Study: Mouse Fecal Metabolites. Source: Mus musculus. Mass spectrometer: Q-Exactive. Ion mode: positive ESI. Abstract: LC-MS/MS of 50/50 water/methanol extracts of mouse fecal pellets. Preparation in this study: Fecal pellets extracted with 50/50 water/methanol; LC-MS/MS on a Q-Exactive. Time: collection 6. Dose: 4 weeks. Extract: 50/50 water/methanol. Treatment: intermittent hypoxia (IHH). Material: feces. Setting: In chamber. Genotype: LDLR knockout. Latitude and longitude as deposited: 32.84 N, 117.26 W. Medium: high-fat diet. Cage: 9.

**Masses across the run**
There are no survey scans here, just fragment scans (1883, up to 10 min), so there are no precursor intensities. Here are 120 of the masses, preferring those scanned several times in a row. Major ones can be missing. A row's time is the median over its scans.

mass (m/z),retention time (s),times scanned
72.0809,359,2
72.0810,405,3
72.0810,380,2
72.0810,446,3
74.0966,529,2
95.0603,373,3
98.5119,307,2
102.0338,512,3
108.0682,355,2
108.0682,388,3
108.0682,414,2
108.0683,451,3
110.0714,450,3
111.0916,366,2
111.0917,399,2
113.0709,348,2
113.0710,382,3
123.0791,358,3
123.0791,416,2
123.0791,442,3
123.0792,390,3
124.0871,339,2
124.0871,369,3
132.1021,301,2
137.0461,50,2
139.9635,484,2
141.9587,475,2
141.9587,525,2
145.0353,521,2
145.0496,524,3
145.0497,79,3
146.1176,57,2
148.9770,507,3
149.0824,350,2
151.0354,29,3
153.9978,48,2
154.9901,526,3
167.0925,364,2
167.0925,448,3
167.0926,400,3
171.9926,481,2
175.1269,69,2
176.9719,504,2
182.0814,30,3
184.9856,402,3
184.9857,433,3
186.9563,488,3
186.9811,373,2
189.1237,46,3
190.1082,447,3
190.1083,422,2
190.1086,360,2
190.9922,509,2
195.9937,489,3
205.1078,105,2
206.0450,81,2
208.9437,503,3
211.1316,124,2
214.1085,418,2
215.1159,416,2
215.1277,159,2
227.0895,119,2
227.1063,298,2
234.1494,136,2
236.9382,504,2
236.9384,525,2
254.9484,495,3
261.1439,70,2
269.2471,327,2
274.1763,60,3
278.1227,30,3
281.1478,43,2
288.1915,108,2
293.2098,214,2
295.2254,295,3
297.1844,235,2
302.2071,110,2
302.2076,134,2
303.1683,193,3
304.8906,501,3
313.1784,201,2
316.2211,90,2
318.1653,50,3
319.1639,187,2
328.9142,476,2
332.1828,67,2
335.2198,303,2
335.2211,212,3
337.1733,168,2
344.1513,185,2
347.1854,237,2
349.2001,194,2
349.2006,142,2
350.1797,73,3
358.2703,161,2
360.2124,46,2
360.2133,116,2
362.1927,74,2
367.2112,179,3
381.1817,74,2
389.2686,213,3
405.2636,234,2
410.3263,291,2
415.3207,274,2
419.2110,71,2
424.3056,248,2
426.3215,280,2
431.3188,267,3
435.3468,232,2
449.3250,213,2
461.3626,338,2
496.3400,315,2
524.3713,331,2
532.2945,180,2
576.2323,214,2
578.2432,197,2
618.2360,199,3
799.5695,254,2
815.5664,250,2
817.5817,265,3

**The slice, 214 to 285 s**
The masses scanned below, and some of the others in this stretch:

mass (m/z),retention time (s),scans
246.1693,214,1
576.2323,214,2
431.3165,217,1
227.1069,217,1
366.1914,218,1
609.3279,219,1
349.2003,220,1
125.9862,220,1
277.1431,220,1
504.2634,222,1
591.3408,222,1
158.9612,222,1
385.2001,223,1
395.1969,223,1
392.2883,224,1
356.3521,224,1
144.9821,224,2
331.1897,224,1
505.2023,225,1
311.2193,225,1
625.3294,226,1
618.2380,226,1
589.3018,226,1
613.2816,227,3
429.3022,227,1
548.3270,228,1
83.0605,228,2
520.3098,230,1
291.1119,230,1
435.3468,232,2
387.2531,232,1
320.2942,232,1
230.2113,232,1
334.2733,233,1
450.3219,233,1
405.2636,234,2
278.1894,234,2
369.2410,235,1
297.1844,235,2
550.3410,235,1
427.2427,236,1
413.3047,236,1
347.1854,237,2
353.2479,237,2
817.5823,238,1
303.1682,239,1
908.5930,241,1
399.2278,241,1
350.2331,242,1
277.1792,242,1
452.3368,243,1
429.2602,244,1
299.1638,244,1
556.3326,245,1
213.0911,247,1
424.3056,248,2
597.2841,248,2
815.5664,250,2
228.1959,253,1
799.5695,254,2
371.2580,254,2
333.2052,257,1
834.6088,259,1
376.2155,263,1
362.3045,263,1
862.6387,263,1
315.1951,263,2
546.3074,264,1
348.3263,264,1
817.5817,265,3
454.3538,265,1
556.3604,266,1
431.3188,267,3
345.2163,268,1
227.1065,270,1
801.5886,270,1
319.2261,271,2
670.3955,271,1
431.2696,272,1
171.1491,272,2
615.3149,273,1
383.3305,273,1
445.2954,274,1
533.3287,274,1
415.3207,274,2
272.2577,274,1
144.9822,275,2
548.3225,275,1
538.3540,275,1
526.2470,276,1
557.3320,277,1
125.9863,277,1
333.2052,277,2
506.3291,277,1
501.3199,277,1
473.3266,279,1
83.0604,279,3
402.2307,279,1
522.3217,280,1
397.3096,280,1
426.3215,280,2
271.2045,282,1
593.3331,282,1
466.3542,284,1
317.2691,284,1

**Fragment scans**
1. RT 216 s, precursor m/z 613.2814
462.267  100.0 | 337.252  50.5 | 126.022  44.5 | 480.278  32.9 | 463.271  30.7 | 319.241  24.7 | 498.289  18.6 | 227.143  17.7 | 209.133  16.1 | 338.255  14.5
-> Tentatively 3-Sulfocholyltaurine, CC(CCC(=O)NCCS(=O)(=O)O)C1CCC2C3C(O)CC4CC(OS(=O)(=O)O)CCC4(C)C3CC(O)C12C or a related isomer (C26H45NO10S2, [M+NH4]+). Confidence 0.52. Likely class: Steroids and steroid derivatives.
Peak formulas, by exact mass:
  126.022 C2H8NO3S+
  227.143 C16H19O+
  498.289 C23H48NO6S2+
Possible structures for C26H45NO10S2 [M+NH4]+ (probability):
  3-Sulfocholyltaurine, CC(CCC(=O)NCCS(=O)(=O)O)C1CCC2C3C(O)CC4CC(OS(=O)(=O)O)CCC4(C)C3CC(O)C12C, p=0.28
  CC(CCC(=O)NCCS(=O)(=O)O)C1CCC2C3C(OS(=O)(=O)O)CC4CC(O)CCC4(C)C3CC(O)C12C, p=0.14
  CC(CCC(=O)NCCS(=O)(=O)O)C1CCC2C3C(O)CC4CC(O)CCC4(C)C3CC(OS(=O)(=O)O)C12C (in silico), p=0.03
  something else, p=0.55

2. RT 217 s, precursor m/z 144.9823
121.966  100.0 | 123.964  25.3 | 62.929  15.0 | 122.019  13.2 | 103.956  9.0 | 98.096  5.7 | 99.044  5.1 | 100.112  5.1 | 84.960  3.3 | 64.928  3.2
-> Likely inorganic or metal-containing ion. Confidence 0.80.

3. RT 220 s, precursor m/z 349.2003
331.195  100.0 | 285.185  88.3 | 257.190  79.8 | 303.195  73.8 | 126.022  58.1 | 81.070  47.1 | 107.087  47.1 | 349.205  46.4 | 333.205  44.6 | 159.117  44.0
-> C20H29O5+; most likely C20H28O5 as [M+H]+. No structure assigned. Confidence 0.78.
Peak formulas, by exact mass:
  81.070 C6H9+
  107.087 C8H11+
  159.117 C12H15+
  257.190 C18H25O+ loss of C2H4O4
  285.185 C19H25O2+ loss of CH2O2 + H2O
  303.195 C19H27O3+ loss of CH2O2
  349.205 C20H29O5+ precursor

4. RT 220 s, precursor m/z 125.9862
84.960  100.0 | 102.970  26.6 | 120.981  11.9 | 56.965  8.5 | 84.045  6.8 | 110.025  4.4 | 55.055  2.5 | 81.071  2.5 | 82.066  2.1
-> Probably not a sample metabolite as such: calcium adduct ion, CaC3H4NO2+. Confidence 0.65.

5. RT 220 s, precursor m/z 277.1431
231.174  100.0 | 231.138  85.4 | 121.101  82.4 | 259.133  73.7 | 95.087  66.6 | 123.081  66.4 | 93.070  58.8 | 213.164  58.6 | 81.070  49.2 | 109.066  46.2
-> The ion is C16H21O4+. Confidence 0.99.
Peak formulas, by exact mass:
  81.070 C6H9+
  93.070 C7H9+
  95.087 C7H11+
  109.066 C7H9O+
  121.101 C9H13+
  123.081 C8H11O+
  231.138 C15H19O2+ loss of CH2O2
  259.133 C16H19O3+ loss of H2O

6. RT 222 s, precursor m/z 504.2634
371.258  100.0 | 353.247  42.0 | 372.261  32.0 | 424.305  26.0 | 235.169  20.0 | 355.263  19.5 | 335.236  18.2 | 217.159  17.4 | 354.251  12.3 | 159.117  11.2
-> Tentative composition C24H42NO8S+.

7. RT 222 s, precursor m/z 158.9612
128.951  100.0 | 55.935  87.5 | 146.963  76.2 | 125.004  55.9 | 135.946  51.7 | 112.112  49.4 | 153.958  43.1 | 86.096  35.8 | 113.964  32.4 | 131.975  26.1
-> Likely inorganic or metal-containing ion. Confidence 0.80.

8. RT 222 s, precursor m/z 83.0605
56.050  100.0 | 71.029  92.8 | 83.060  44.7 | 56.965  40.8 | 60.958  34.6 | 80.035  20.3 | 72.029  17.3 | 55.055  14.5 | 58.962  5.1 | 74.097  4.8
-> The ion is C4H7N2+. A better scan would help confirm this. Much of the strong signal is not assigned to this ion.

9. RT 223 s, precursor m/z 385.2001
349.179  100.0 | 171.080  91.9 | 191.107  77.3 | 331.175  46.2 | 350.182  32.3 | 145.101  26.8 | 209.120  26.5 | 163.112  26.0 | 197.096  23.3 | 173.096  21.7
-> Tentative composition C23H29O5+. Confidence 0.90.
Peak formulas, by exact mass:
  145.101 C11H13+
  163.112 C11H15O+
  171.080 C12H11O+
  173.096 C12H13O+
  191.107 C12H15O2+
  197.096 C14H13O+
  349.179 C23H25O3+ loss of 2 H2O

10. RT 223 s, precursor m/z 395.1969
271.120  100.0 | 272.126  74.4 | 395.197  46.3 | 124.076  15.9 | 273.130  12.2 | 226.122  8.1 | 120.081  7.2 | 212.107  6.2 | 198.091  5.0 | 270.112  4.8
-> Tentative composition C23H27N2O4+. Confidence 0.81.
Peak formulas, by exact mass:
  120.081 C8H10N+
  124.076 C7H10NO+
  198.091 C13H12NO+
  212.107 C14H14NO+
  226.122 C15H16NO+
  270.112 C16H16NO3+
  271.120 C16H17NO3+•
  272.126 C16H18NO3+
  395.197 C23H27N2O4+ precursor

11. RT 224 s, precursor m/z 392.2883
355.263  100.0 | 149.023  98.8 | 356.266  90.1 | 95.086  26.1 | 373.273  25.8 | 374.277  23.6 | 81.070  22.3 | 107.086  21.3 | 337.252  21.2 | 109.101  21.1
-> The ion is C24H39O4+. What was isolated is the M+1 isotope of that ion. Confidence 0.97.

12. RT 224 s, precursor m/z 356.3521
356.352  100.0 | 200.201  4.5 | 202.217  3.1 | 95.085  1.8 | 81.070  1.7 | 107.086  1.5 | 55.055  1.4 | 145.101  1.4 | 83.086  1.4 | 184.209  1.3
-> Tentative composition C22H46NO2+. Confidence 0.71.
Peak formulas, by exact mass:
  55.055 C4H7+
  81.070 C6H9+
  83.086 C6H11+
  95.085 C7H11+
  107.086 C8H11+
  200.201 C12H26NO+
  202.217 C12H28NO+
  356.352 C22H46NO2+ precursor

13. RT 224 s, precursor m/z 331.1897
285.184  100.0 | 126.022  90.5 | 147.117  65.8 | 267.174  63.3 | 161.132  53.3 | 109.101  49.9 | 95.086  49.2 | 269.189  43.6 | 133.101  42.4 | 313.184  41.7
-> Neutral losses: CH2O2 to 285.184, CH2O2 + H2O to 267.174. Small ions: 161.132 C12H17+, 147.117 C11H15+, 133.101 C10H13+, 109.101 C8H13+, 95.086 C7H11+. No confident formula. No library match.

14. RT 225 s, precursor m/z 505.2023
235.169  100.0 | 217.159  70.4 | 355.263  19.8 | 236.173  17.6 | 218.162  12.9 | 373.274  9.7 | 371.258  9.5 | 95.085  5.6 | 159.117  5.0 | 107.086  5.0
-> Small ions: 159.117 C12H15+, 95.085 C7H11+. No confident formula. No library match.

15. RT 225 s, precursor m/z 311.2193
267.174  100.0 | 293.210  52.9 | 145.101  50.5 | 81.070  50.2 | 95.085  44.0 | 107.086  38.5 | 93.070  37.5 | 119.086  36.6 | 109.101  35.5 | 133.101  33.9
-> Tentative composition C18H31O4+. A better scan would help confirm this. Confidence 0.75.
Peak formulas, by exact mass:
  81.070 C6H9+
  93.070 C7H9+
  95.085 C7H11+
  107.086 C8H11+
  109.101 C8H13+
  119.086 C9H11+
  133.101 C10H13+
  145.101 C11H13+
  293.210 C18H29O3+ loss of H2O

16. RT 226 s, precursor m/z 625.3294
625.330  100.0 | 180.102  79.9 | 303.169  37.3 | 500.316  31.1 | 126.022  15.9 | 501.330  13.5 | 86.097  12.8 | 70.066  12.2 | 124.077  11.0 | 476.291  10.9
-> Small ions: 86.097 C5H12N+, 70.066 C4H8N+. No confident formula. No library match.

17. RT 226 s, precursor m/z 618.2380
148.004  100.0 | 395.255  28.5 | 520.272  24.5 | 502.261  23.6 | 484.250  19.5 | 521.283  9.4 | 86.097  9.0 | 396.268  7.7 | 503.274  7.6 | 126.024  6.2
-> Tentatively 3-Sulfocholyltaurine, CC(CCC(=O)NCCS(=O)(=O)O)C1CCC2C3C(O)CC4CC(OS(=O)(=O)O)CCC4(C)C3CC(O)C12C or a related isomer (C26H45NO10S2, [M+Na]+). Confidence 0.51.
Peak formulas, by exact mass:
  86.097 C5H12N+
  396.268 C24H39NNaS+
  520.272 C26H43NNaO6S+ loss of H2O4S
Possible structures for C26H45NO10S2 [M+Na]+ (probability):
  3-Sulfocholyltaurine, CC(CCC(=O)NCCS(=O)(=O)O)C1CCC2C3C(O)CC4CC(OS(=O)(=O)O)CCC4(C)C3CC(O)C12C, p=0.13
  CC(CCC(=O)NCCS(=O)(=O)O)C1CCC2C3C(OS(=O)(=O)O)CC4CC(O)CCC4(C)C3CC(O)C12C, p=0.09
  CC(CCC(=O)NCCS(=O)(=O)O)C1CCC2C3C(OS(=O)(=O)O)C(O)C4CC(O)CCC4(C)C3CCC12C, p=0.07
  something else, p=0.71

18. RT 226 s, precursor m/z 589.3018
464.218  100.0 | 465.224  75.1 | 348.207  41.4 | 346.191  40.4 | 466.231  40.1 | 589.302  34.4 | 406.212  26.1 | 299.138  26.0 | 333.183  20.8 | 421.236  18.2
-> C33H41N4O6+; most likely C33H40N4O6 as [M+H]+. No structure assigned. Confidence 0.82. Likely class: Tetrapyrroles and derivatives.
Peak formulas, by exact mass:
  299.138 C17H19N2O3+
  346.191 C22H24N3O+
  348.207 C22H26N3O+
  406.212 C24H28N3O3+
  464.218 C26H30N3O5+
  465.224 C28H33O6+
  466.231 C26H32N3O5+
  589.302 C33H41N4O6+ precursor
Possible structures for C33H40N4O6 [M+H]+ (probability):
  CC=C1C(=CC2=NC(=Cc3[nH]c(CC4NC(=O)C(CC)=C4C)c(C)c3CCC(=O)O)C(CCC(=O)O)=C2C)NC(=O)C1C (in silico), p=0.10
  something else, p=0.90

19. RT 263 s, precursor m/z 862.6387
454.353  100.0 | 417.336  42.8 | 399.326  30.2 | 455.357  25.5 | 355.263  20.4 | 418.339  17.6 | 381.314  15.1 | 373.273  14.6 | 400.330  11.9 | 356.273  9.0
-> No confident formula. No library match.

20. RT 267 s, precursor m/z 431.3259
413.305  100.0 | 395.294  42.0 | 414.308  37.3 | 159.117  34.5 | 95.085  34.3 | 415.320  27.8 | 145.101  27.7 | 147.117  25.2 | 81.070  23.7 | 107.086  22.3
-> Small ions: 159.117 C12H15+, 147.117 C11H15+, 145.101 C11H13+, 107.086 C8H11+, 95.085 C7H11+, 81.070 C6H9+. No confident formula. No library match.

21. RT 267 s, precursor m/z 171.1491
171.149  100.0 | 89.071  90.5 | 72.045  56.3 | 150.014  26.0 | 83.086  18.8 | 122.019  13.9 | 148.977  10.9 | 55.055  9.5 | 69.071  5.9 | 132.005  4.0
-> Tentatively 3-Cyclohexyl-1,1-dimethylurea, CN(C)C(=O)NC1CCCCC1 (C9H18N2O, [M+H]+). Confidence 0.63.
Peak formulas, by exact mass:
  55.055 C4H7+
  69.071 C5H9+
  72.045 C3H6NO+ loss of C6H13N
  83.086 C6H11+ loss of C3H8N2O
  89.071 C3H9N2O+ loss of C6H10
  171.149 C9H19N2O+ precursor
Possible structures for C9H18N2O [M+H]+ (probability):
  3-Cyclohexyl-1,1-dimethylurea, CN(C)C(=O)NC1CCCCC1, p=0.63
  something else, p=0.37

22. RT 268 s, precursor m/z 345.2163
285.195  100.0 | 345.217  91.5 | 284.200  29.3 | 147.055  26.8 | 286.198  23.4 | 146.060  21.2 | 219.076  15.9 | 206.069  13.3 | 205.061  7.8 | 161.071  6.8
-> C20H29N2O3+; most likely C20H28N2O3 as [M+H]+. No structure assigned. Confidence 0.85.
Peak formulas, by exact mass:
  146.060 C9H8NO+
  147.055 C8H7N2O+
  161.071 C9H9N2O+
  205.061 C10H9N2O3+
  206.069 C10H10N2O3+•
  219.076 C11H11N2O3+
  284.200 C19H26NO+ loss of CH3NO2
  285.195 C18H25N2O+ loss of C2H4O2
  345.217 C20H29N2O3+ precursor

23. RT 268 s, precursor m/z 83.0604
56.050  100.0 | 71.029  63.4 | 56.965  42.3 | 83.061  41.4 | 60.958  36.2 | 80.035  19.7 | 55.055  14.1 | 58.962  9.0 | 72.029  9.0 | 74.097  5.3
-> The ion is C4H7N2+. A better scan would help confirm this. Much of the strong signal is not assigned to this ion.

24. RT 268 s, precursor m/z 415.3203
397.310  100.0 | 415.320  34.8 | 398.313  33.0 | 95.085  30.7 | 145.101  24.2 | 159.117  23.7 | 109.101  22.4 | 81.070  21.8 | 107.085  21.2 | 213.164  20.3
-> [M+H-2H2O]+ of C27H46O5; probably trihydroxycholestanoic acid, CC(CCCC(C)C1CCC2C3C(O)CC4CC(O)CCC4(C)C3CC(O)C12C)C(=O)O or a near isomer. Confidence 0.82. Likely class: Steroids and steroid derivatives.
Peak formulas, by exact mass:
  81.070 C6H9+
  95.085 C7H11+
  107.085 C8H11+
  109.101 C8H13+
  145.101 C11H13+
  159.117 C12H15+
  213.164 C16H21+
  397.310 C27H41O2+ loss of H2O
  415.320 C27H43O3+ precursor
Possible structures for C27H46O5 [M+H-2H2O]+ (probability):
  trihydroxycholestanoic acid, CC(CCCC(C)C1CCC2C3C(O)CC4CC(O)CCC4(C)C3CC(O)C12C)C(=O)O, p=0.21
  CC(CCCC(C)C1CC(O)C2C3C(O)CC4CC(O)CCC4(C)C3CCC12C)C(=O)O, p=0.06
  CCC1C(O)C2C(CC(O)C3(C)C(C(C)CC(C)C(=O)O)CCC23)C2(C)CCC(O)CC12, p=0.04
  something else, p=0.69

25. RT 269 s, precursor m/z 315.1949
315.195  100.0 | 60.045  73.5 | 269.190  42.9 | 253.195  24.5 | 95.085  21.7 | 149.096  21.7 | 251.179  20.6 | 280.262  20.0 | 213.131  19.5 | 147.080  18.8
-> The ion is C20H27O3+. Confidence 1.00.
Peak formulas, by exact mass:
  95.085 C7H11+
  147.080 C10H11O+
  149.096 C10H13O+
  251.179 C19H23+ loss of CH2O2 + H2O
  253.195 C19H25+ loss of CH2O3
  269.190 C19H25O+ loss of CH2O2
  315.195 C20H27O3+ precursor

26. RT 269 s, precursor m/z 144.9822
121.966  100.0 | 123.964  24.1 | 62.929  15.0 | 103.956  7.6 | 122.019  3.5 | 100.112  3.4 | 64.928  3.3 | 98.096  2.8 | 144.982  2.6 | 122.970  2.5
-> Likely inorganic or metal-containing ion. Confidence 0.80.

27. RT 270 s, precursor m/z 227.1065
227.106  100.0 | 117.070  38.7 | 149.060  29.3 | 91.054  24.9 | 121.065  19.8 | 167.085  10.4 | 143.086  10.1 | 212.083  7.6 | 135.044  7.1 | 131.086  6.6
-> Tentatively Pinosylvin methyl ether, COc1cc(O)cc(C=Cc2ccccc2)c1 (C15H14O2, [M+H]+). Confidence 0.65.
Peak formulas, by exact mass:
  91.054 C7H7+
  117.070 C9H9+
  121.065 C8H9O+
  131.086 C10H11+ loss of C5H4O2
  135.044 C8H7O2+ loss of C7H8
  143.086 C11H11+ loss of C4H4O2
  149.060 C9H9O2+ loss of C6H6
  167.085 C13H11+ loss of C2H4O2
  212.083 C14H12O2+•
  227.106 C15H15O2+ precursor
Possible structures for C15H14O2 [M+H]+ (probability):
  Pinosylvin methyl ether, COc1cc(O)cc(C=Cc2ccccc2)c1, p=0.65
  C=C1C(OC)=CC(=O)C1C=Cc1ccccc1, p=0.04
  5-methoxy-2-[(E)-2-phenylethenyl]phenol, COc1ccc(C=Cc2ccccc2)c(O)c1, p=0.03
  something else, p=0.28

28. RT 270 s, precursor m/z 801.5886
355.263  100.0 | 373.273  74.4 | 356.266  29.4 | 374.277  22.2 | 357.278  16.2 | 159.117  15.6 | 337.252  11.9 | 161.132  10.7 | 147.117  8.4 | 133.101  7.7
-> Small ions: 161.132 C12H17+, 159.117 C12H15+, 147.117 C11H15+, 133.101 C10H13+. No confident formula. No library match.

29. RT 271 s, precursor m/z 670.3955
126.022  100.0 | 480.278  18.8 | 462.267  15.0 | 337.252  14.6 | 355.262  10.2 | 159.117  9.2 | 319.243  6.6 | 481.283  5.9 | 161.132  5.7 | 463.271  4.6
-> Tentative composition C35H60NO9S+. Confidence 0.72.
Peak formulas, by exact mass:
  126.022 C2H8NO3S+
  159.117 C12H15+
  161.132 C12H17+
  319.243 C24H31+
  337.252 C24H33O+
  355.262 C24H35O2+
  480.278 C26H42NO5S+

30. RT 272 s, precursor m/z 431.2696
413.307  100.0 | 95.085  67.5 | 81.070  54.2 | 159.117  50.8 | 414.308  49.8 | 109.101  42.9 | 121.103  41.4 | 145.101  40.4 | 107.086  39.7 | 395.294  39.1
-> Neutral losses: HCl to 395.294. Small ions: 159.117 C12H15+, 145.101 C11H13+, 109.101 C8H13+, 107.086 C8H11+, 95.085 C7H11+, 81.070 C6H9+. No confident formula. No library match.

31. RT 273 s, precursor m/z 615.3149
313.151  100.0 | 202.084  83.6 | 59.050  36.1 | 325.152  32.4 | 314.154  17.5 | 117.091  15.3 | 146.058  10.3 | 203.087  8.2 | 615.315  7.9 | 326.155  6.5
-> Tentatively Urobilinogen, CCC1=C(C)C(Cc2[nH]c(Cc3[nH]c(CC4NC(=O)C(C)=C4CC)c(C)c3CCC(=O)O)c(CCC(=O)O)c2C)NC1=O (C33H44N4O6, [M+Na]+). Confidence 0.54. Likely class: Tetrapyrroles and derivatives.
Peak formulas, by exact mass:
  59.050 C3H7O+
  117.091 C6H13O2+
  146.058 C7H9NNaO+
  202.084 C10H13NNaO2+
  615.315 C33H44N4NaO6+ precursor
Possible structures for C33H44N4O6 [M+Na]+ (probability):
  Urobilinogen, CCC1=C(C)C(Cc2[nH]c(Cc3[nH]c(CC4NC(=O)C(C)=C4CC)c(C)c3CCC(=O)O)c(CCC(=O)O)c2C)NC1=O, p=0.54
  CCC1=C(C)C(Cc2[nH]c(Cc3[nH]c(CC4NC(=O)C(CC)=C4C)c(C)c3CCC(=O)O)c(CCC(=O)O)c2C)NC1=O, p=0.16
  something else, p=0.30

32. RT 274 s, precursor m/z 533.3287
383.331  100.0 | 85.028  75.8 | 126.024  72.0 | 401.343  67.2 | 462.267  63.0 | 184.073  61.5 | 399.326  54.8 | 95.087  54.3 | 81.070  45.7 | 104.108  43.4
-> Small ions: 104.108 C5H14NO+, 95.087 C7H11+, 85.028 C4H5O2+, 81.070 C6H9+. No confident formula. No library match.

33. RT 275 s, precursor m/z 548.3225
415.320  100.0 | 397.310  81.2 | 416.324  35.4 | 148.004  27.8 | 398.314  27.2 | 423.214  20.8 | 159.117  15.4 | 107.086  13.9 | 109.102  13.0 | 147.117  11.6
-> Tentative composition C27H50NO8S+.

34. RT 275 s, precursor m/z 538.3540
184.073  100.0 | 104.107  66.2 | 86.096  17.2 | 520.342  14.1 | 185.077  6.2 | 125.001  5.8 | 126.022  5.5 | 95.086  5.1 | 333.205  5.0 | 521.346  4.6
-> Tentative composition C26H53NO8P+. A better scan would help confirm this. Confidence 0.74.
Peak formulas, by exact mass:
  86.096 C5H12N+
  95.086 C7H11+
  104.107 C5H14NO+
  184.073 C5H15NO4P+
  520.342 C26H51NO7P+ loss of H2O

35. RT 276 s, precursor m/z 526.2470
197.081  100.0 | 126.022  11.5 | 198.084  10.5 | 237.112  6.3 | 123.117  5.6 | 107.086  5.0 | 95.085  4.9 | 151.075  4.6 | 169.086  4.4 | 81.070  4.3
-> Small ions: 123.117 C9H15+, 107.086 C8H11+. No confident formula. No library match.

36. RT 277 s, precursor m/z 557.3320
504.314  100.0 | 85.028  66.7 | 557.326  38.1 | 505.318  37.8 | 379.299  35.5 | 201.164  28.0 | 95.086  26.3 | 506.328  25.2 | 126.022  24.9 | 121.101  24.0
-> Small ions: 121.101 C9H13+, 95.086 C7H11+, 85.028 C4H5O2+. No confident formula. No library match.

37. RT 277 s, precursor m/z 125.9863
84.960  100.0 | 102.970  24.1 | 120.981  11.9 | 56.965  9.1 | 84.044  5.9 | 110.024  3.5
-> Probably not a sample metabolite as such: calcium adduct ion, CaC3H4NO2+. Confidence 0.65.

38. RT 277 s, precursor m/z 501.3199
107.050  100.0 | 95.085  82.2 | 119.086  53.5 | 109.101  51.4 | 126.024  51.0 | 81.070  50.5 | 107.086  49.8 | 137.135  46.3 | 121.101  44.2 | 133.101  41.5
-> Tentative composition C30H45O6+. Confidence 0.80.
Peak formulas, by exact mass:
  81.070 C6H9+
  95.085 C7H11+
  107.050 C7H7O+
  107.086 C8H11+
  109.101 C8H13+
  119.086 C9H11+
  121.101 C9H13+
  133.101 C10H13+

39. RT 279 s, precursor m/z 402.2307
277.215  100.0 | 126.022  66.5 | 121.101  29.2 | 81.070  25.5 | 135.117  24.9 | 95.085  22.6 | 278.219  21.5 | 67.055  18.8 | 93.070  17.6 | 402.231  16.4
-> Tentatively the lipid FA 18:3;O amide of taurine (C20H35NO5S, [M+H]+). Confidence 0.62.
Peak formulas, by exact mass:
  67.055 C5H7+
  81.070 C6H9+
  93.070 C7H9+
  95.085 C7H11+
  121.101 C9H13+
  126.022 C2H8NO3S+
  135.117 C10H15+
  277.215 C18H29O2+
  402.231 C20H36NO5S+ precursor

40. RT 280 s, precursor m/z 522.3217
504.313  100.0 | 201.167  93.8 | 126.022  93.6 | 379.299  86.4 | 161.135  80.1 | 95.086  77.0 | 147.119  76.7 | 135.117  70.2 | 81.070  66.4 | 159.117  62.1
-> Tentative composition C29H48NO5S+. Confidence 0.76.
Peak formulas, by exact mass:
  81.070 C6H9+
  95.086 C7H11+
  126.022 C2H8NO3S+
  135.117 C10H15+
  159.117 C12H15+
  201.167 C12H25S+
  379.299 C27H39O+
  504.313 C29H46NO4S+ loss of H2O

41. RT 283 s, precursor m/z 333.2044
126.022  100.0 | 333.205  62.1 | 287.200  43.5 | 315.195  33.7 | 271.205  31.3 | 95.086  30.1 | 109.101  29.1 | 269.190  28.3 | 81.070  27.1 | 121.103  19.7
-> C20H29O4+; most likely C20H28O4 as [M+H]+. No structure assigned. Confidence 0.71.
Peak formulas, by exact mass:
  81.070 C6H9+
  95.086 C7H11+
  109.101 C8H13+
  269.190 C19H25O+ loss of CH2O2 + H2O
  271.205 C19H27O+ loss of CH2O3
  287.200 C19H27O2+ loss of CH2O2
  315.195 C20H27O3+ loss of H2O
  333.205 C20H29O4+ precursor

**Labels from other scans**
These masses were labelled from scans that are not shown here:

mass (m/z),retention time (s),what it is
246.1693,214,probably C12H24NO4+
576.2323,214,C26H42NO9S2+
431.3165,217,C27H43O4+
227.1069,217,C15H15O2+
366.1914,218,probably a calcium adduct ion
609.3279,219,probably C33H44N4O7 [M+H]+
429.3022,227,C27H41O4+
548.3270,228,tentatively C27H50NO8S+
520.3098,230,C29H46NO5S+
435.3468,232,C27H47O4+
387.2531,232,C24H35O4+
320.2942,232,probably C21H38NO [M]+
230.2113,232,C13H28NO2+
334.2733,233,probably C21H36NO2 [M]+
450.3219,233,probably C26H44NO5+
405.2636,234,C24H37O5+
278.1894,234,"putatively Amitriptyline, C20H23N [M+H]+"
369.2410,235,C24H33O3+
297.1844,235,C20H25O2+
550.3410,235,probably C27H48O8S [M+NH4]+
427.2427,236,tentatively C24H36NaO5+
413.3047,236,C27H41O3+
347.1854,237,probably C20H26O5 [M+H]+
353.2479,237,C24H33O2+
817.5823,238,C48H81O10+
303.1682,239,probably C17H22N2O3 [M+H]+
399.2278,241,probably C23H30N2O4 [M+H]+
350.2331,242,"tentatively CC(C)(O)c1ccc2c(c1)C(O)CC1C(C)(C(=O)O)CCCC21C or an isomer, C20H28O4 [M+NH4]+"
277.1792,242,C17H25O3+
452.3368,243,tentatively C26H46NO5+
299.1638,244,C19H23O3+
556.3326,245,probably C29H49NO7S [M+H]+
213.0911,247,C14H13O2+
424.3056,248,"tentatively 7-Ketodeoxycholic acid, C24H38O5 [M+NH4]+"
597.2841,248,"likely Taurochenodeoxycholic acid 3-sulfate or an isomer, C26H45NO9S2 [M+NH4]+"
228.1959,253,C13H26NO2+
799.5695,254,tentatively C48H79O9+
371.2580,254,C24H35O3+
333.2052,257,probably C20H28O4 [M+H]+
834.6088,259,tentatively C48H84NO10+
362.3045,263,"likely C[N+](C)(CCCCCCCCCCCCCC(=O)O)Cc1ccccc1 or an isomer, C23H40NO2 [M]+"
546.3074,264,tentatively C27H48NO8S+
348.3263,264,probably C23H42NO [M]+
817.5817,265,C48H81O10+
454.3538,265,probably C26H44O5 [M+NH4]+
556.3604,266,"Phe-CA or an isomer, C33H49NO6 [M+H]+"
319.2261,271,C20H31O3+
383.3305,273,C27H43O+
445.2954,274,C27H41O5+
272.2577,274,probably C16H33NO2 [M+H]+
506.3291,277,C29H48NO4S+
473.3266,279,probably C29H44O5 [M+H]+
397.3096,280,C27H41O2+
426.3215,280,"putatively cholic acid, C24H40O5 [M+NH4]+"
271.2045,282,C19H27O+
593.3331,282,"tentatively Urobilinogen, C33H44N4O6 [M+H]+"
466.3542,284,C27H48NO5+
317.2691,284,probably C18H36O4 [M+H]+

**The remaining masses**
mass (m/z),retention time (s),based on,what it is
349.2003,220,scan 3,probably C20H28O5 [M+H]+
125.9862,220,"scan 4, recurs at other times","probably a calcium adduct ion (perhaps background, or a peak's tail)"
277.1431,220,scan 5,C16H21O4+
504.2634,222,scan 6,tentatively C24H42NO8S+
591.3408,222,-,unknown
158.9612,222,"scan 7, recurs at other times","probably an inorganic or metal-containing ion (perhaps background, or a peak's tail)"
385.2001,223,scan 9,tentatively C23H29O5+
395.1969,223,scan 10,tentatively C23H27N2O4+
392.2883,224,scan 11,perhaps an isotope peak of C24H39O4+
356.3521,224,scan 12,tentatively C22H46NO2+
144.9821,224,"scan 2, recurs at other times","probably an inorganic or metal-containing ion (perhaps background, or a peak's tail)"
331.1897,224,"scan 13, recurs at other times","unknown (perhaps background, or a peak's tail)"
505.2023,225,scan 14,unknown
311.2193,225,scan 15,tentatively C18H31O4+
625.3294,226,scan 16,unknown
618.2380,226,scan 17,"tentatively 3-Sulfocholyltaurine or an isomer, C26H45NO10S2 [M+Na]+"
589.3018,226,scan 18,probably C33H40N4O6 [M+H]+
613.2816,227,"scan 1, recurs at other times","tentatively 3-Sulfocholyltaurine or an isomer, C26H45NO10S2 [M+NH4]+ (perhaps background, or a peak's tail)"
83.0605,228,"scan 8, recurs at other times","probably C4H7N2+ (the spectrum may be mixed) (perhaps background, or a peak's tail)"
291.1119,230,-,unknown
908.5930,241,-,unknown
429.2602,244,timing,probably [M+Na]+ of the molecule that gives 424.3056 (tentatively 7-Ketodeoxycholic acid)
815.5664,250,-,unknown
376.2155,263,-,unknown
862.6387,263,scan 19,unknown
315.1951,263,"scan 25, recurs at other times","C20H27O3+ (perhaps background, or a peak's tail)"
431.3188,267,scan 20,unknown
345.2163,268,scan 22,probably C20H28N2O3 [M+H]+
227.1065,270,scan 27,"tentatively Pinosylvin methyl ether, C15H14O2 [M+H]+"
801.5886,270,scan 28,unknown
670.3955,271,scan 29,tentatively C35H60NO9S+
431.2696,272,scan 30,unknown
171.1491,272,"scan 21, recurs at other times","tentatively 3-Cyclohexyl-1,1-dimethylurea, C9H18N2O [M+H]+ (perhaps background, or a peak's tail)"
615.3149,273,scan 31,"tentatively Urobilinogen, C33H44N4O6 [M+Na]+"
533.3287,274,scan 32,unknown
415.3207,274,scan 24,"likely trihydroxycholestanoic acid or an isomer, C27H46O5 [M+H-2H2O]+"
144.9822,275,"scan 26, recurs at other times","probably an inorganic or metal-containing ion (perhaps background, or a peak's tail)"
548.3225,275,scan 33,tentatively C27H50NO8S+
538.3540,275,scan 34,tentatively C26H53NO8P+
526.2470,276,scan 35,unknown
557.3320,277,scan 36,unknown
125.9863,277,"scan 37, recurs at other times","probably a calcium adduct ion (perhaps background, or a peak's tail)"
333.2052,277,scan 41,probably C20H28O4 [M+H]+
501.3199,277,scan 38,tentatively C30H45O6+
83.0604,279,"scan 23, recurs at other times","probably C4H7N2+ (the spectrum may be mixed) (perhaps background, or a peak's tail)"
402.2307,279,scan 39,"tentatively FA 18:3;O amide of taurine, C20H35NO5S [M+H]+"
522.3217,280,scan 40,tentatively C29H48NO5S+

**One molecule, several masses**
- At 248 s, 2 masses probably come from one molecule, tentatively 7-Ketodeoxycholic acid (C24H38O5): 424.3056 [M+NH4]+ and 429.2602 [M+Na]+.